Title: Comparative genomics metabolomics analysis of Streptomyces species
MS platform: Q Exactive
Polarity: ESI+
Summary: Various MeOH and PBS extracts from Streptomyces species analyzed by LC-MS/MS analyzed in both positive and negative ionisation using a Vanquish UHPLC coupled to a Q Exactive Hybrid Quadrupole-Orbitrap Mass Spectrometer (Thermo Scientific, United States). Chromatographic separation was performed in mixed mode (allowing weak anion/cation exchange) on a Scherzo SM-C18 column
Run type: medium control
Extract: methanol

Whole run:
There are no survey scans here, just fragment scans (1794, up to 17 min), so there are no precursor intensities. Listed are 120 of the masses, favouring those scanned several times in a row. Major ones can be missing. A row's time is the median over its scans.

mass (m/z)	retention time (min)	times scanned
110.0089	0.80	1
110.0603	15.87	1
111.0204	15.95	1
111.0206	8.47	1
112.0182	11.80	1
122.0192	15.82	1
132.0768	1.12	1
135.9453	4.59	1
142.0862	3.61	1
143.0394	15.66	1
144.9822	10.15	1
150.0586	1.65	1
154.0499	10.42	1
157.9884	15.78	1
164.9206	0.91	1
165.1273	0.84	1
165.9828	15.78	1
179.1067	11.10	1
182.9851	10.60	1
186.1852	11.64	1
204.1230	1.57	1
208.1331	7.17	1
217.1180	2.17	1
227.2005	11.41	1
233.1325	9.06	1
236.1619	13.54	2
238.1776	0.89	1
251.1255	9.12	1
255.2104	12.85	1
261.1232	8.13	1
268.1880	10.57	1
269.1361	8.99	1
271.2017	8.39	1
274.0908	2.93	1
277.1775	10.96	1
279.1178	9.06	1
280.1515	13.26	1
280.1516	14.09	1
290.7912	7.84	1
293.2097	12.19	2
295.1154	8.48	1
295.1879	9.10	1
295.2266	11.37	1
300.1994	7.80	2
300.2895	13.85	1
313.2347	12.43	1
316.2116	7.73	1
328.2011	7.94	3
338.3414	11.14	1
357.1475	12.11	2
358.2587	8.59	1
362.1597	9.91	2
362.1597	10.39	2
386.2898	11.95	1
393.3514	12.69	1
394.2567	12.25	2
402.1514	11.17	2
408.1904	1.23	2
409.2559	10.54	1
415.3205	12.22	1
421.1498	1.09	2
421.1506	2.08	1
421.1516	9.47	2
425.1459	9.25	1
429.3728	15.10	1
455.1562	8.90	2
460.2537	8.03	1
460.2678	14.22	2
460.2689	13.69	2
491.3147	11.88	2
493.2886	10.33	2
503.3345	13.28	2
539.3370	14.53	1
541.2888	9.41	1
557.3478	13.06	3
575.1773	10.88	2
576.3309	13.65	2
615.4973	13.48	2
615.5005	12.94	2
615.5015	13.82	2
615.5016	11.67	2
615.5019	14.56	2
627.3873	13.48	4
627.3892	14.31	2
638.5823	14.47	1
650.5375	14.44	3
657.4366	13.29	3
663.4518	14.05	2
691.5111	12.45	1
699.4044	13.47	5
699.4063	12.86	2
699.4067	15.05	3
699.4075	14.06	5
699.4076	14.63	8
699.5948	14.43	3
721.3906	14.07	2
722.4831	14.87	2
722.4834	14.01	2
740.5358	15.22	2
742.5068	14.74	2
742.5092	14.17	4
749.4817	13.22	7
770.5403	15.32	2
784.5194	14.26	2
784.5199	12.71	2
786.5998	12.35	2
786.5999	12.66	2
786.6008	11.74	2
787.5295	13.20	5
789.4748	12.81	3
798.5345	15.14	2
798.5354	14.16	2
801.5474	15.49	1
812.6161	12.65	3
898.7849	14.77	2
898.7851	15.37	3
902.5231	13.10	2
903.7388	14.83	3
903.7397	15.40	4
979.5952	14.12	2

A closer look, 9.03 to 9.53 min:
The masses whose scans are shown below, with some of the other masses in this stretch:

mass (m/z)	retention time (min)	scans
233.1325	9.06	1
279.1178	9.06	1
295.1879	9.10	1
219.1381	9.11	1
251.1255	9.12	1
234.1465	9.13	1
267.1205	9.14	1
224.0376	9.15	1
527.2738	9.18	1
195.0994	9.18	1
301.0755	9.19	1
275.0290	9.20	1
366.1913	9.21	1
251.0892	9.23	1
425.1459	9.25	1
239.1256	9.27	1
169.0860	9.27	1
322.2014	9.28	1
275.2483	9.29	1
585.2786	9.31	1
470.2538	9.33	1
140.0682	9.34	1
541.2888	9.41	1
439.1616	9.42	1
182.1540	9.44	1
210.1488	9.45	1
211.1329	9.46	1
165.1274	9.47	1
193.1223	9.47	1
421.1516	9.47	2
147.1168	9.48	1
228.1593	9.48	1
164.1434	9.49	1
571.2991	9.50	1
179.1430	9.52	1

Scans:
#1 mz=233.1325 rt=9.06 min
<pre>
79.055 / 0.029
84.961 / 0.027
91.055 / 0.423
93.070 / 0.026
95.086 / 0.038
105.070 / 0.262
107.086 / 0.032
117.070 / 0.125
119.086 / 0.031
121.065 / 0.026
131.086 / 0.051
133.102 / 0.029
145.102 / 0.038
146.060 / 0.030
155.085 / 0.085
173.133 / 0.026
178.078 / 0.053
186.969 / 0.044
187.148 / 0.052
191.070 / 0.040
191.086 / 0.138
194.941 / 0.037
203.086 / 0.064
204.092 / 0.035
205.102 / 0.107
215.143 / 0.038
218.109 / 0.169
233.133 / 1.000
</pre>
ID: The ion is C18H17+. Confidence 1.00.
Assigned peaks: 233.133 C18H17+ (precursor); 218.109 C17H14+•; 205.102 C16H13+ (C2H4 lost); 203.086 C16H11+ (C2H6 lost); 191.086 C15H11+ (C3H6 lost); 178.078 C14H10+•; 155.085 C12H11+ (C6H6 lost); 145.102 C11H13+ (C7H4 lost); 133.102 C10H13+; 131.086 C10H11+; 119.086 C9H11+; 117.070 C9H9+; 107.086 C8H11+; 105.070 C8H9+; 95.086 C7H11+; 93.070 C7H9+; 91.055 C7H7+; 79.055 C6H7+

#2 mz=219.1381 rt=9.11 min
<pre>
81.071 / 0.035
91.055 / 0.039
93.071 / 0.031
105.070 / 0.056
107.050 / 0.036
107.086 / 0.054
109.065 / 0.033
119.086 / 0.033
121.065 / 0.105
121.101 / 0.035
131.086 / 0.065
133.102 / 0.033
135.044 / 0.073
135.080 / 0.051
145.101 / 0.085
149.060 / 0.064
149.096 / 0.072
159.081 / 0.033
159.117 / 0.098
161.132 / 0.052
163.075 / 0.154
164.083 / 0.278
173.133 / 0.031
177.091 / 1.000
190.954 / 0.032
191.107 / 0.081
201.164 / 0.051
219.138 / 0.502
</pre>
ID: The ion is C14H19O2+. Confidence 0.99.
Assigned peaks: 219.138 C14H19O2+ (precursor); 191.107 C12H15O2+ (C2H4 lost); 177.091 C11H13O2+ (C3H6 lost); 164.083 C10H12O2+•; 163.075 C10H11O2+ (C4H8 lost); 161.132 C12H17+ (C2H2O2 lost); 159.117 C12H15+ (C2H4O2 lost); 149.096 C10H13O+ (C4H6O lost); 149.060 C9H9O2+ (C5H10 lost); 145.101 C11H13+ (C3H6O2 lost); 135.080 C9H11O+ (C5H8O lost); 135.044 C8H7O2+ (C6H12 lost); 131.086 C10H11+ (C4H8O2 lost); 121.065 C8H9O+ (C6H10O lost); 107.086 C8H11+; 105.070 C8H9+

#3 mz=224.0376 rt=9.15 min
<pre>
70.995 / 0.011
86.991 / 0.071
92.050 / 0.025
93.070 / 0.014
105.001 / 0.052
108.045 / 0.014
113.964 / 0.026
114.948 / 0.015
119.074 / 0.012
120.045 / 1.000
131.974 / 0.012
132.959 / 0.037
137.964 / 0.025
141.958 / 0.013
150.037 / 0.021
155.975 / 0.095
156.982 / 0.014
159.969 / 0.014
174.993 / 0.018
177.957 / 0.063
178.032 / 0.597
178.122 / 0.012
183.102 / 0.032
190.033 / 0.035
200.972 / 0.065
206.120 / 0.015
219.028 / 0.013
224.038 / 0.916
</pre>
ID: Level 2: Dihydroaeruginoic acid | C10H9NO3S | [M+H]+ | O=C(O)C1CSC(c2ccccc2O)=N1. (Carboxylic acids and derivatives).
Assigned peaks: 224.038 C10H10NO3S+ (precursor); 178.032 C9H8NOS+ (CH2O2 lost); 120.045 C7H6NO+; 105.001 C3H5O2S+; 86.991 C3H3OS+

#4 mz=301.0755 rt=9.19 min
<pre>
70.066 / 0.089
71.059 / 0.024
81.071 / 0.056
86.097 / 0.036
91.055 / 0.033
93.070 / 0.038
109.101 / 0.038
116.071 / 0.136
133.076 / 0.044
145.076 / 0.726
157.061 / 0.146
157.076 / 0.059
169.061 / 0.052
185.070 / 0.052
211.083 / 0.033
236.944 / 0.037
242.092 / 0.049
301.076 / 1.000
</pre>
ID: Low-mass fragments fit 145.076 C9H9N2+, 133.076 C8H9N2+, 109.101 C8H13+, 93.070 C7H9+, 86.097 C5H12N+. Formula: undetermined. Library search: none.

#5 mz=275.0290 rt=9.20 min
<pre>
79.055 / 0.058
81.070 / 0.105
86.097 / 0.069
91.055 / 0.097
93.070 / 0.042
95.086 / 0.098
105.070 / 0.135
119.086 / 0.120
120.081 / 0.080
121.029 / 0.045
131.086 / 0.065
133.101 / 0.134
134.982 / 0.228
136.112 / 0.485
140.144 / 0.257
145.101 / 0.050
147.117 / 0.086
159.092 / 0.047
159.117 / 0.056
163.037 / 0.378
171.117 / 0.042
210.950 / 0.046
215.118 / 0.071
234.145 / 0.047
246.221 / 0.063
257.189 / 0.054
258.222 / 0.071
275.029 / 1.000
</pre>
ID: Formula: undetermined. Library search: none.

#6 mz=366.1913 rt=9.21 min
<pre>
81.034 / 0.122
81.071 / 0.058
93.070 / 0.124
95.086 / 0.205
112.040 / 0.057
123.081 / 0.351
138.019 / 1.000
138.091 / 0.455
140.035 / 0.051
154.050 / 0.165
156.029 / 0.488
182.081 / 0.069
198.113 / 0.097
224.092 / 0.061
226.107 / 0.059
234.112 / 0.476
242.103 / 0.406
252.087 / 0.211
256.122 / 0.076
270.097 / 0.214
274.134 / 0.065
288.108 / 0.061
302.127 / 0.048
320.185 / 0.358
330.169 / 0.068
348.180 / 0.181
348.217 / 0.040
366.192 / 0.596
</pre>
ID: Ion C19H28NO6+, likely [M+H]+ of C19H27NO6; structure open. Confidence 0.98.
Possible structures for C19H27NO6 [M+H]+ (probability): Harzianic acid, CCCC=CC=CC(O)=C1C(=O)C(CC(O)(C(=O)O)C(C)C)N(C)C1=O 0.45; other 0.55
Assigned peaks: 366.192 C19H28NO6+ (precursor); 320.185 C18H26NO4+ (CH2O2 lost); 270.097 C12H16NO6+ (C7H12 lost); 252.087 C12H14NO5+; 242.103 C11H16NO5+; 234.112 C13H16NO3+; 226.107 C11H16NO4+; 224.092 C11H14NO4+; 198.113 C10H16NO3+; 182.081 C9H12NO3+; 156.029 C6H6NO4+; 154.050 C7H8NO3+; 140.035 C6H6NO3+; 138.091 C8H12NO+; 138.019 C6H4NO3+; 123.081 C8H11O+; 112.040 C5H6NO2+; 95.086 C7H11+; 93.070 C7H9+; 81.071 C6H9+; 81.034 C5H5O+

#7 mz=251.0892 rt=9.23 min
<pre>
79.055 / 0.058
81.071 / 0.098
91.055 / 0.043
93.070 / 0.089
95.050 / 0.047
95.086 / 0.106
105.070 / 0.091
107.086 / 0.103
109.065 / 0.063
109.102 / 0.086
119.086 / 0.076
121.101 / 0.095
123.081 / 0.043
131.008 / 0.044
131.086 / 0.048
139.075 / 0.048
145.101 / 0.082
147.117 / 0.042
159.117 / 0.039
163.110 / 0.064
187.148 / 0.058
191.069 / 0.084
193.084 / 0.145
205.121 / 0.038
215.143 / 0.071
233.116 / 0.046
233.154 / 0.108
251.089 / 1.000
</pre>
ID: Ion formula probably C11H16NaO5+. This ion alone may not settle the call. Confidence 0.83.
Assigned peaks: 251.089 C11H16NaO5+ (precursor); 193.084 C9H14NaO3+ (C2H2O2 lost); 191.069 C9H12NaO3+ (C2H4O2 lost); 163.110 C9H16NaO+ (C2O4 lost); 139.075 C8H11O2+; 131.086 C10H11+; 123.081 C8H11O+; 121.101 C9H13+; 119.086 C9H11+; 109.102 C8H13+; 109.065 C7H9O+; 107.086 C8H11+; 105.070 C8H9+; 95.086 C7H11+; 95.050 C6H7O+; 93.070 C7H9+; 91.055 C7H7+; 81.071 C6H9+; 79.055 C6H7+

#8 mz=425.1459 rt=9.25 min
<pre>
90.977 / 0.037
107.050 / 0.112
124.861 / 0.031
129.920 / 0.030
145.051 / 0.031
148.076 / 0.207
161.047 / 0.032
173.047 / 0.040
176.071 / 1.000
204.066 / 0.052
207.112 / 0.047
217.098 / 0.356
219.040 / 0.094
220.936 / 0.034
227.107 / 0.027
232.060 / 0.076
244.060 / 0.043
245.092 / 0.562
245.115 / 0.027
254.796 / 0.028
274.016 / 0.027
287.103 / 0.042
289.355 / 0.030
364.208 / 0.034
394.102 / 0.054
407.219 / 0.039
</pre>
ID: Ion C21H21N4O6+, likely [M+H]+ of C21H20N4O6; structure open. Confidence 0.81. Class: Carboxylic acids and derivatives.
Assigned peaks: 287.103 C15H15N2O4+; 245.092 C13H13N2O3+; 232.060 C12H10NO4+; 219.040 C10H7N2O4+; 217.098 C12H13N2O2+; 207.112 C11H15N2O2+; 204.066 C11H10NO3+; 176.071 C10H10NO2+; 148.076 C9H10NO+; 107.050 C7H7O+

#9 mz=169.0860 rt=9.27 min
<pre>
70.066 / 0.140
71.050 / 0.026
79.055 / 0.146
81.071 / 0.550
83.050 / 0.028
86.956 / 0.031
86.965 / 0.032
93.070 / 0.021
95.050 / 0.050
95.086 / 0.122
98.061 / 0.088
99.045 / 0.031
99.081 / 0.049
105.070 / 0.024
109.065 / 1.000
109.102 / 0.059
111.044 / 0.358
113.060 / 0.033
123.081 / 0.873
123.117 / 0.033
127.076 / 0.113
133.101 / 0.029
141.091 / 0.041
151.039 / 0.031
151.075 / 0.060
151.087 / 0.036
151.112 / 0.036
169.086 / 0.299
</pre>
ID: Ion C9H13O3+; neutral C9H12O3, RDBE 4; structure open.
Assigned peaks: 169.086 C9H13O3+ (precursor); 151.075 C9H11O2+ (H2O lost); 141.091 C8H13O2+ (CO lost); 127.076 C7H11O2+ (C2H2O lost); 123.081 C8H11O+ (CH2O2 lost); 111.044 C6H7O2+ (C3H6O lost); 109.065 C7H9O+ (C2H4O2 lost); 99.081 C6H11O+ (C3H2O2 lost); 95.086 C7H11+ (C2H2O3 lost); 95.050 C6H7O+ (C3H6O2 lost); 81.071 C6H9+ (C3H4O3 lost); 79.055 C6H7+ (C3H6O3 lost)

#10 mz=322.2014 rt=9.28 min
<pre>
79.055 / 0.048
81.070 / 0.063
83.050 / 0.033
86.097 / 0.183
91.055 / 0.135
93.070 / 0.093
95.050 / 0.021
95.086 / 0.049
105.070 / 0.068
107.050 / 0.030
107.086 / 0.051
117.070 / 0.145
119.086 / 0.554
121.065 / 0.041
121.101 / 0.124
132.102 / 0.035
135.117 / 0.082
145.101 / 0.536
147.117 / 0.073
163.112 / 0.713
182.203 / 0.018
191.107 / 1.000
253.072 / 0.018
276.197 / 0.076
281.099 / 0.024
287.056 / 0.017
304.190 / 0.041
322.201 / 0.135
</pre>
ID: Likely CFA-L-isoleucine, CCC1C=C(C(=O)NC(C(=O)O)C(C)CC)C2CCC(=O)C2C1 or a close isomer (C18H27NO4, [M+H]+). Confidence 0.71. Class: Carboxylic acids and derivatives.
Possible structures for C18H27NO4 [M+H]+ (probability): CFA-L-isoleucine, CCC1C=C(C(=O)NC(C(=O)O)C(C)CC)C2CCC(=O)C2C1 0.44; other 0.56
Assigned peaks: 322.201 C18H28NO4+ (precursor); 304.190 C18H26NO3+ (H2O lost); 276.197 C17H26NO2+ (CH2O2 lost); 191.107 C12H15O2+; 163.112 C11H15O+; 147.117 C11H15+; 145.101 C11H13+; 135.117 C10H15+; 121.101 C9H13+; 121.065 C8H9O+; 119.086 C9H11+; 117.070 C9H9+; 107.086 C8H11+; 105.070 C8H9+; 95.086 C7H11+; 93.070 C7H9+; 91.055 C7H7+; 86.097 C5H12N+; 81.070 C6H9+; 79.055 C6H7+

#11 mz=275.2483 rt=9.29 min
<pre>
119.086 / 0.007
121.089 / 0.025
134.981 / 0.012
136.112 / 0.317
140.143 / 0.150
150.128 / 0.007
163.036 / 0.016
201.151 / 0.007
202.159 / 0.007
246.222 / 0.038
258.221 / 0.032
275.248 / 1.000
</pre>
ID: Ion C18H31N2+, likely [M+H]+ of C18H30N2; structure open. Confidence 0.86.
Assigned peaks: 275.248 C18H31N2+ (precursor); 258.221 C18H28N+ (NH3 lost); 246.222 C17H28N+ (CH3N lost); 140.143 C9H18N+; 136.112 C9H14N+

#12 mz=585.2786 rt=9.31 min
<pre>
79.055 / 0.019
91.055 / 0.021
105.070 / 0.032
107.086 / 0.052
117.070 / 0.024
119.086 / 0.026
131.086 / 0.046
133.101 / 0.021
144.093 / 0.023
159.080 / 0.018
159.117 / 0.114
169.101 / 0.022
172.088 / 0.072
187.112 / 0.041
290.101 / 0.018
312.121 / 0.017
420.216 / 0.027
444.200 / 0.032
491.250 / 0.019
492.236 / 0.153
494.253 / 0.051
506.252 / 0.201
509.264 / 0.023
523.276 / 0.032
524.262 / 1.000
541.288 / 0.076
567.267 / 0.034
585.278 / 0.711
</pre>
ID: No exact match. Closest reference: Geldanamycin, COc1c(O)cc2c(O)c1C=C(C)CC(OC)C(O)C(C)C=C(C)C(OC(N)=O)C(OC)C=CC=C(C)C(=O)N2 ([M+Na]+ 583.2626), shifted by +2.0157 (+H2). Formula C29H42N2O9, [M+Na]+. The formula is firmer than the structure.
Assigned peaks: 585.278 C29H42N2NaO9+ (precursor); 541.288 C28H42N2NaO7+ (CO2 lost); 524.262 C28H39NNaO7+ (CH3NO2 lost); 509.264 C27H38N2NaO6+ (C2H4O3 lost); 494.253 C27H37NNaO6+ (C2H5NO3 lost); 492.236 C27H35NNaO6+ (C2H7NO3 lost); 444.200 C22H31NNaO7+; 420.216 C24H31NNaO4+; 187.112 C13H15O+; 169.101 C13H13+; 159.117 C12H15+; 159.080 C11H11O+; 133.101 C10H13+; 131.086 C10H11+; 119.086 C9H11+; 117.070 C9H9+; 107.086 C8H11+; 105.070 C8H9+

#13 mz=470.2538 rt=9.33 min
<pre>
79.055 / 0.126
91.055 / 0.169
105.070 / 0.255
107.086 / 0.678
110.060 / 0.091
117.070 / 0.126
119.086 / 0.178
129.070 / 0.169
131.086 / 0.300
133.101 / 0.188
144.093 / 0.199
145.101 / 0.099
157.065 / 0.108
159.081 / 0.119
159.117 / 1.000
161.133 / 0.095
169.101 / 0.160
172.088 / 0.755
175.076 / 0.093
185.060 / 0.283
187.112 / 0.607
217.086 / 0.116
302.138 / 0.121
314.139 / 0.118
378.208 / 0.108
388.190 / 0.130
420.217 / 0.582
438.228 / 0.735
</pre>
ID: The ion is C27H36NO6+. Confidence 0.96.
Assigned peaks: 438.228 C26H32NO5+ (CH4O lost); 420.217 C26H30NO4+; 378.208 C24H28NO3+ (C3H8O3 lost); 314.139 C18H20NO4+; 217.086 C13H13O3+; 187.112 C13H15O+; 185.060 C12H9O2+; 175.076 C11H11O2+; 172.088 C12H12O+•; 169.101 C13H13+; 161.133 C12H17+; 159.117 C12H15+; 159.081 C11H11O+; 157.065 C11H9O+; 145.101 C11H13+; 144.093 C11H12+•; 133.101 C10H13+; 131.086 C10H11+; 129.070 C10H9+; 119.086 C9H11+; 117.070 C9H9+; 110.060 C6H8NO+; 107.086 C8H11+; 105.070 C8H9+; 91.055 C7H7+; 79.055 C6H7+

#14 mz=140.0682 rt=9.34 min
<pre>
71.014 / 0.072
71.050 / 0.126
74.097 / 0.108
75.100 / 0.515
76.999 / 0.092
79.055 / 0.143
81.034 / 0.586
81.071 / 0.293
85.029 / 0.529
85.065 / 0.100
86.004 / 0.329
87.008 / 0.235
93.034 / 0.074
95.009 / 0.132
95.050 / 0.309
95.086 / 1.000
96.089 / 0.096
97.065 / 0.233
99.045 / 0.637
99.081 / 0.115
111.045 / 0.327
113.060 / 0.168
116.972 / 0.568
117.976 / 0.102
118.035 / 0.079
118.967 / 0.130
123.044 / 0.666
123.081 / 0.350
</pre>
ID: Low-mass fragments fit 85.065 C5H9O+. Formula: undetermined. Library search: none.

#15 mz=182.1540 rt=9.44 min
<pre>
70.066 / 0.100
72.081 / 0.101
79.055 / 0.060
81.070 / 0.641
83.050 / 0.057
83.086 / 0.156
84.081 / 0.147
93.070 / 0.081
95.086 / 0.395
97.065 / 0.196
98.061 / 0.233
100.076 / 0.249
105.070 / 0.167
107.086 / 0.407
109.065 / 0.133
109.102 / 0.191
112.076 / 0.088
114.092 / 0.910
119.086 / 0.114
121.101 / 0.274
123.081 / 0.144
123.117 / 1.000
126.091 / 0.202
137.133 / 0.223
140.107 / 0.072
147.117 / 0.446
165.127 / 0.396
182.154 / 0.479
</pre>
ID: The ion is C11H20NO+. Confidence 0.99.
Assigned peaks: 182.154 C11H20NO+ (precursor); 165.127 C11H17O+ (NH3 lost); 147.117 C11H15+ (H2O + NH3 lost); 140.107 C8H14NO+ (C3H6 lost); 137.133 C10H17+ (CH3NO lost); 126.091 C7H12NO+ (C4H8 lost); 123.117 C9H15+ (C2H5NO lost); 123.081 C8H11O+ (C3H9N lost); 121.101 C9H13+ (C2H7NO lost); 119.086 C9H11+; 114.092 C6H12NO+ (C5H8 lost); 112.076 C6H10NO+ (C5H10 lost); 109.102 C8H13+ (C3H7NO lost); 109.065 C7H9O+ (C4H11N lost); 107.086 C8H11+ (C3H9NO lost); 105.070 C8H9+; 100.076 C5H10NO+ (C6H10 lost); 98.061 C5H8NO+ (C6H12 lost); 97.065 C6H9O+ (C5H11N lost); 95.086 C7H11+ (C4H9NO lost); 93.070 C7H9+ (C4H11NO lost); 84.081 C5H10N+ (C6H10O lost); 83.086 C6H11+ (C5H9NO lost); 83.050 C5H7O+ (C6H13N lost); 81.070 C6H9+; 79.055 C6H7+; 72.081 C4H10N+; 70.066 C4H8N+

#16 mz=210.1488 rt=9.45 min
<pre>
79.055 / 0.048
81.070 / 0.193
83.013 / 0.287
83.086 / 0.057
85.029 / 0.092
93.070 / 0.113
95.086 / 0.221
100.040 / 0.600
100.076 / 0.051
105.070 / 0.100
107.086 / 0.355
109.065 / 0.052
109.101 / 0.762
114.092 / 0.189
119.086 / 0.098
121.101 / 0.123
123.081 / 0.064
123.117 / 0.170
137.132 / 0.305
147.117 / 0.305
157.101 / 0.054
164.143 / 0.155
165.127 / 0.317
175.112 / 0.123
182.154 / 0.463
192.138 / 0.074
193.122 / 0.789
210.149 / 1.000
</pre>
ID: The ion is C12H20NO2+. Confidence 0.93.
Assigned peaks: 210.149 C12H20NO2+ (precursor); 193.122 C12H17O2+ (NH3 lost); 192.138 C12H18NO+ (H2O lost); 182.154 C11H20NO+ (CO lost); 175.112 C12H15O+ (H2O + NH3 lost); 165.127 C11H17O+ (CH3NO lost); 164.143 C11H18N+ (CH2O2 lost); 157.101 C12H13+ (2 H2O + NH3 lost); 147.117 C11H15+ (CH5NO2 lost); 137.132 C10H17+ (C2H3NO2 lost); 123.117 C9H15+ (C3H5NO2 lost); 123.081 C8H11O+ (C4H9NO lost); 121.101 C9H13+ (C3H7NO2 lost); 119.086 C9H11+ (C3H9NO2 lost); 114.092 C6H12NO+ (C6H8O lost); 109.101 C8H13+; 109.065 C7H9O+; 107.086 C8H11+; 105.070 C8H9+; 100.076 C5H10NO+; 100.040 C4H6NO2+; 95.086 C7H11+; 93.070 C7H9+; 85.029 C4H5O2+; 83.086 C6H11+; 83.013 C4H3O2+; 81.070 C6H9+; 79.055 C6H7+

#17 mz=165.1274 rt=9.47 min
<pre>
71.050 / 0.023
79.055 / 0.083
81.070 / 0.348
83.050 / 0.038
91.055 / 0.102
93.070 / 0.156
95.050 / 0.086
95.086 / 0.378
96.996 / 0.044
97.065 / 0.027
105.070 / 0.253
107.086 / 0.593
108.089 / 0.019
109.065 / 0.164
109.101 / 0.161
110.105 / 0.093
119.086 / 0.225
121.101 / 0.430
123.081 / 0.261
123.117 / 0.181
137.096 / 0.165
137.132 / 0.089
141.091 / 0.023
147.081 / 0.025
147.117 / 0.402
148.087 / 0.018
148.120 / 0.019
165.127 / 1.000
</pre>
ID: The ion is C11H17O+. Confidence 1.00. Class: Organooxygen compounds.
Assigned peaks: 165.127 C11H17O+ (precursor); 147.117 C11H15+ (H2O lost); 137.132 C10H17+ (CO lost); 137.096 C9H13O+ (C2H4 lost); 123.117 C9H15+ (C2H2O lost); 123.081 C8H11O+ (C3H6 lost); 121.101 C9H13+ (C2H4O lost); 119.086 C9H11+ (C2H6O lost); 109.101 C8H13+ (C3H4O lost); 109.065 C7H9O+ (C4H8 lost); 107.086 C8H11+ (C3H6O lost); 105.070 C8H9+ (C3H8O lost); 97.065 C6H9O+ (C5H8 lost); 95.086 C7H11+ (C4H6O lost); 95.050 C6H7O+ (C5H10 lost); 93.070 C7H9+ (C4H8O lost); 91.055 C7H7+ (C4H10O lost); 83.050 C5H7O+ (C6H10 lost); 81.070 C6H9+ (C5H8O lost); 79.055 C6H7+ (C5H10O lost)

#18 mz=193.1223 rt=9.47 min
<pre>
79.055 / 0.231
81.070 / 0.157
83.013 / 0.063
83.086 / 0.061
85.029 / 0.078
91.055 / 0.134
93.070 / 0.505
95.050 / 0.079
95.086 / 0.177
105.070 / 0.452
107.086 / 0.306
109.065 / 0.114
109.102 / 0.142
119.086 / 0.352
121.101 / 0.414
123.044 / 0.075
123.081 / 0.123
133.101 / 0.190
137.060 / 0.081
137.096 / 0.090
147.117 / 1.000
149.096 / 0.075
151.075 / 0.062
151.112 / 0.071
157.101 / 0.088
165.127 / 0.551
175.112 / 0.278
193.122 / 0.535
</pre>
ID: The ion is C12H17O2+. Confidence 1.00.
Assigned peaks: 193.122 C12H17O2+ (precursor); 175.112 C12H15O+ (H2O lost); 165.127 C11H17O+ (CO lost); 157.101 C12H13+ (2 H2O lost); 151.112 C10H15O+ (C2H2O lost); 151.075 C9H11O2+ (C3H6 lost); 149.096 C10H13O+ (C2H4O lost); 147.117 C11H15+ (CH2O2 lost); 137.096 C9H13O+ (C3H4O lost); 137.060 C8H9O2+ (C4H8 lost); 133.101 C10H13+ (C2H4O2 lost); 123.081 C8H11O+ (C4H6O lost); 123.044 C7H7O2+ (C5H10 lost); 121.101 C9H13+ (C3H4O2 lost); 119.086 C9H11+ (C3H6O2 lost); 109.102 C8H13+ (C4H4O2 lost); 109.065 C7H9O+ (C5H8O lost); 107.086 C8H11+ (C4H6O2 lost); 105.070 C8H9+ (C4H8O2 lost); 95.086 C7H11+ (C5H6O2 lost); 95.050 C6H7O+ (C6H10O lost); 93.070 C7H9+; 91.055 C7H7+; 85.029 C4H5O2+; 83.086 C6H11+; 83.013 C4H3O2+; 81.070 C6H9+; 79.055 C6H7+

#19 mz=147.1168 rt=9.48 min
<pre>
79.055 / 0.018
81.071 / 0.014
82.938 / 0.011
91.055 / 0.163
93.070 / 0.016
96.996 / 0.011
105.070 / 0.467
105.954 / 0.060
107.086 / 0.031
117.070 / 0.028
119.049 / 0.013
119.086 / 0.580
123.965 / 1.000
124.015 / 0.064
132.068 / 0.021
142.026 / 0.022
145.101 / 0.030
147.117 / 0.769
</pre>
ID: Ion formula probably C11H15+. Confidence 0.89.
Assigned peaks: 147.117 C11H15+ (precursor); 119.086 C9H11+ (C2H4 lost); 105.070 C8H9+ (C3H6 lost); 91.055 C7H7+ (C4H8 lost)

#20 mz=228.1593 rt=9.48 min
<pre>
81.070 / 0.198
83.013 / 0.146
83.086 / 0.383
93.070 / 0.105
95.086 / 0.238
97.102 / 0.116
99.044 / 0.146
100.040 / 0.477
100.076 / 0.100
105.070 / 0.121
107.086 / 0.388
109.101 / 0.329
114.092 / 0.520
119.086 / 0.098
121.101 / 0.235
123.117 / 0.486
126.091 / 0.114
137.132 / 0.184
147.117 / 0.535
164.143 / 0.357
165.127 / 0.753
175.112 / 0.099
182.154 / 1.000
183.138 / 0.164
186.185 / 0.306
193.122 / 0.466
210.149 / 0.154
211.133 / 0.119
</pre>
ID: The ion is C12H22NO3+. Confidence 1.00.
Assigned peaks: 211.133 C12H19O3+ (NH3 lost); 210.149 C12H20NO2+ (H2O lost); 193.122 C12H17O2+ (H2O + NH3 lost); 183.138 C11H19O2+ (CH3NO lost); 182.154 C11H20NO+ (CH2O2 lost); 175.112 C12H15O+ (2 H2O + NH3 lost); 165.127 C11H17O+ (CH5NO2 lost); 164.143 C11H18N+ (CH2O2 + H2O lost); 147.117 C11H15+; 137.132 C10H17+ (C2H5NO3 lost); 126.091 C7H12NO+; 123.117 C9H15+; 121.101 C9H13+; 119.086 C9H11+; 114.092 C6H12NO+; 109.101 C8H13+; 107.086 C8H11+; 105.070 C8H9+; 100.076 C5H10NO+; 100.040 C4H6NO2+; 99.044 C5H7O2+; 97.102 C7H13+; 95.086 C7H11+; 93.070 C7H9+; 83.086 C6H11+; 83.013 C4H3O2+; 81.070 C6H9+

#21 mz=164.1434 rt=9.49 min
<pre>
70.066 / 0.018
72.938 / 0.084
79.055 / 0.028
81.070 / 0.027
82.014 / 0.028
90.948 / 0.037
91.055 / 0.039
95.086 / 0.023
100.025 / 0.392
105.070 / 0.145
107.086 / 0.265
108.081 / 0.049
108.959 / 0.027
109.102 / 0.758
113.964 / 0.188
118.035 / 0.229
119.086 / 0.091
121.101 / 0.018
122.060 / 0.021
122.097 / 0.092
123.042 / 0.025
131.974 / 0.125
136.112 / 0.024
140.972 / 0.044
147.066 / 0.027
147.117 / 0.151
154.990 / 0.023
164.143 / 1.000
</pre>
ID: The ion is C11H18N+. Confidence 0.99.
Assigned peaks: 164.143 C11H18N+ (precursor); 147.117 C11H15+ (NH3 lost); 122.097 C8H12N+ (C3H6 lost); 119.086 C9H11+ (C2H7N lost); 109.102 C8H13+ (C3H5N lost); 108.081 C7H10N+ (C4H8 lost); 107.086 C8H11+ (C3H7N lost); 105.070 C8H9+ (C3H9N lost); 91.055 C7H7+ (C4H11N lost)

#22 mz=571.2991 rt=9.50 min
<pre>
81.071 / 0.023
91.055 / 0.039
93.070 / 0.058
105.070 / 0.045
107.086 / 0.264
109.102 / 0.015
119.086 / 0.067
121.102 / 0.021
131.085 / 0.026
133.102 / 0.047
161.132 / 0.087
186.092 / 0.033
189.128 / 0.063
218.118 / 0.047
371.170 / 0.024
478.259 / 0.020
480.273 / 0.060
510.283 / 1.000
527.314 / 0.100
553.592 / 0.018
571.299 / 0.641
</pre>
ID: Tentatively COC1CCC=C(C)C(=O)Nc2cc(O)c(C)c(c2)C(O)C(C)CC(OC)C(O)C(C)C=C(C)C1OC(N)=O or a related isomer (C29H44N2O8, [M+Na]+). Confidence 0.51.
Assigned peaks: 571.299 C29H44N2NaO8+ (precursor); 510.283 C28H41NNaO6+ (CH3NO2 lost); 480.273 C27H39NNaO5+ (C2H5NO3 lost); 218.118 C13H16NO2+; 189.128 C13H17O+; 161.132 C12H17+; 133.102 C10H13+; 119.086 C9H11+; 107.086 C8H11+; 105.070 C8H9+; 93.070 C7H9+

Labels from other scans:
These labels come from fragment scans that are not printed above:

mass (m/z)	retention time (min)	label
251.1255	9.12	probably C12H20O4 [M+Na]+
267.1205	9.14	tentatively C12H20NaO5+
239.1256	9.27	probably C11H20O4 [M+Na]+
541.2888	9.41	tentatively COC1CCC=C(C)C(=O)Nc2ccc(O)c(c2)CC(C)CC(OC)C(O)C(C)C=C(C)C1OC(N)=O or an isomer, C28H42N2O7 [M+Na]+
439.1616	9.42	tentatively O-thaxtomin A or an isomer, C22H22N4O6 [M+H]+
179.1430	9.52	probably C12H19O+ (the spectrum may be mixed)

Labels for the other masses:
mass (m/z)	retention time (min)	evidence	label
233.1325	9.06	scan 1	C18H17+
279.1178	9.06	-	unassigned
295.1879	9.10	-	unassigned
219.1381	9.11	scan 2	C14H19O2+
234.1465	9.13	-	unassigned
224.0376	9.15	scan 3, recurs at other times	putatively Dihydroaeruginoic acid, C10H9NO3S [M+H]+ (perhaps background, or a peak's tail)
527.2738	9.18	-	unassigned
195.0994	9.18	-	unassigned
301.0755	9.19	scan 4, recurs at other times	unassigned (perhaps background, or a peak's tail)
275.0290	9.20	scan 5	unassigned
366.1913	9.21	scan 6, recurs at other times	probably C19H27NO6 [M+H]+ (perhaps background, or a peak's tail)
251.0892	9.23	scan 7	tentatively C11H16NaO5+
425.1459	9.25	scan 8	probably C21H20N4O6 [M+H]+
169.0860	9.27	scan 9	C9H13O3+
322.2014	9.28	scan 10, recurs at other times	likely CFA-L-isoleucine or an isomer, C18H27NO4 [M+H]+ (perhaps background, or a peak's tail)
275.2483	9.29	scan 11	probably C18H30N2 [M+H]+
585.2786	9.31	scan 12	probably C29H42N2O9 [M+Na]+
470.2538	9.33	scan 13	C27H36NO6+
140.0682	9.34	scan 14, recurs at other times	unassigned (perhaps background, or a peak's tail)
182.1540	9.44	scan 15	C11H20NO+
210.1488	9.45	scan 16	C12H20NO2+
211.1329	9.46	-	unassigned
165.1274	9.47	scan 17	C11H17O+
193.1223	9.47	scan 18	C12H17O2+
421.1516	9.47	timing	probably [M+H-H2O]+ of the molecule that gives 439.1616 (tentatively O-thaxtomin A or an isomer)
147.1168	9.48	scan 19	tentatively C11H15+
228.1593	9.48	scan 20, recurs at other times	C12H22NO3+ (perhaps background, or a peak's tail)
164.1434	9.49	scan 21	C11H18N+
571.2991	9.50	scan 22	tentatively COC1CCC=C(C)C(=O)Nc2cc(O)c(C)c(c2)C(O)C(C)CC(OC)C(O)C(C)C=C(C)C1OC(N)=O or an isomer, C29H44N2O8 [M+Na]+

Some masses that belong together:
- At 9.42 min, 2 masses probably come from one molecule, tentatively O-thaxtomin A or an isomer (C22H22N4O6): 439.1616 [M+H]+ and 421.1516 [M+H-H2O]+.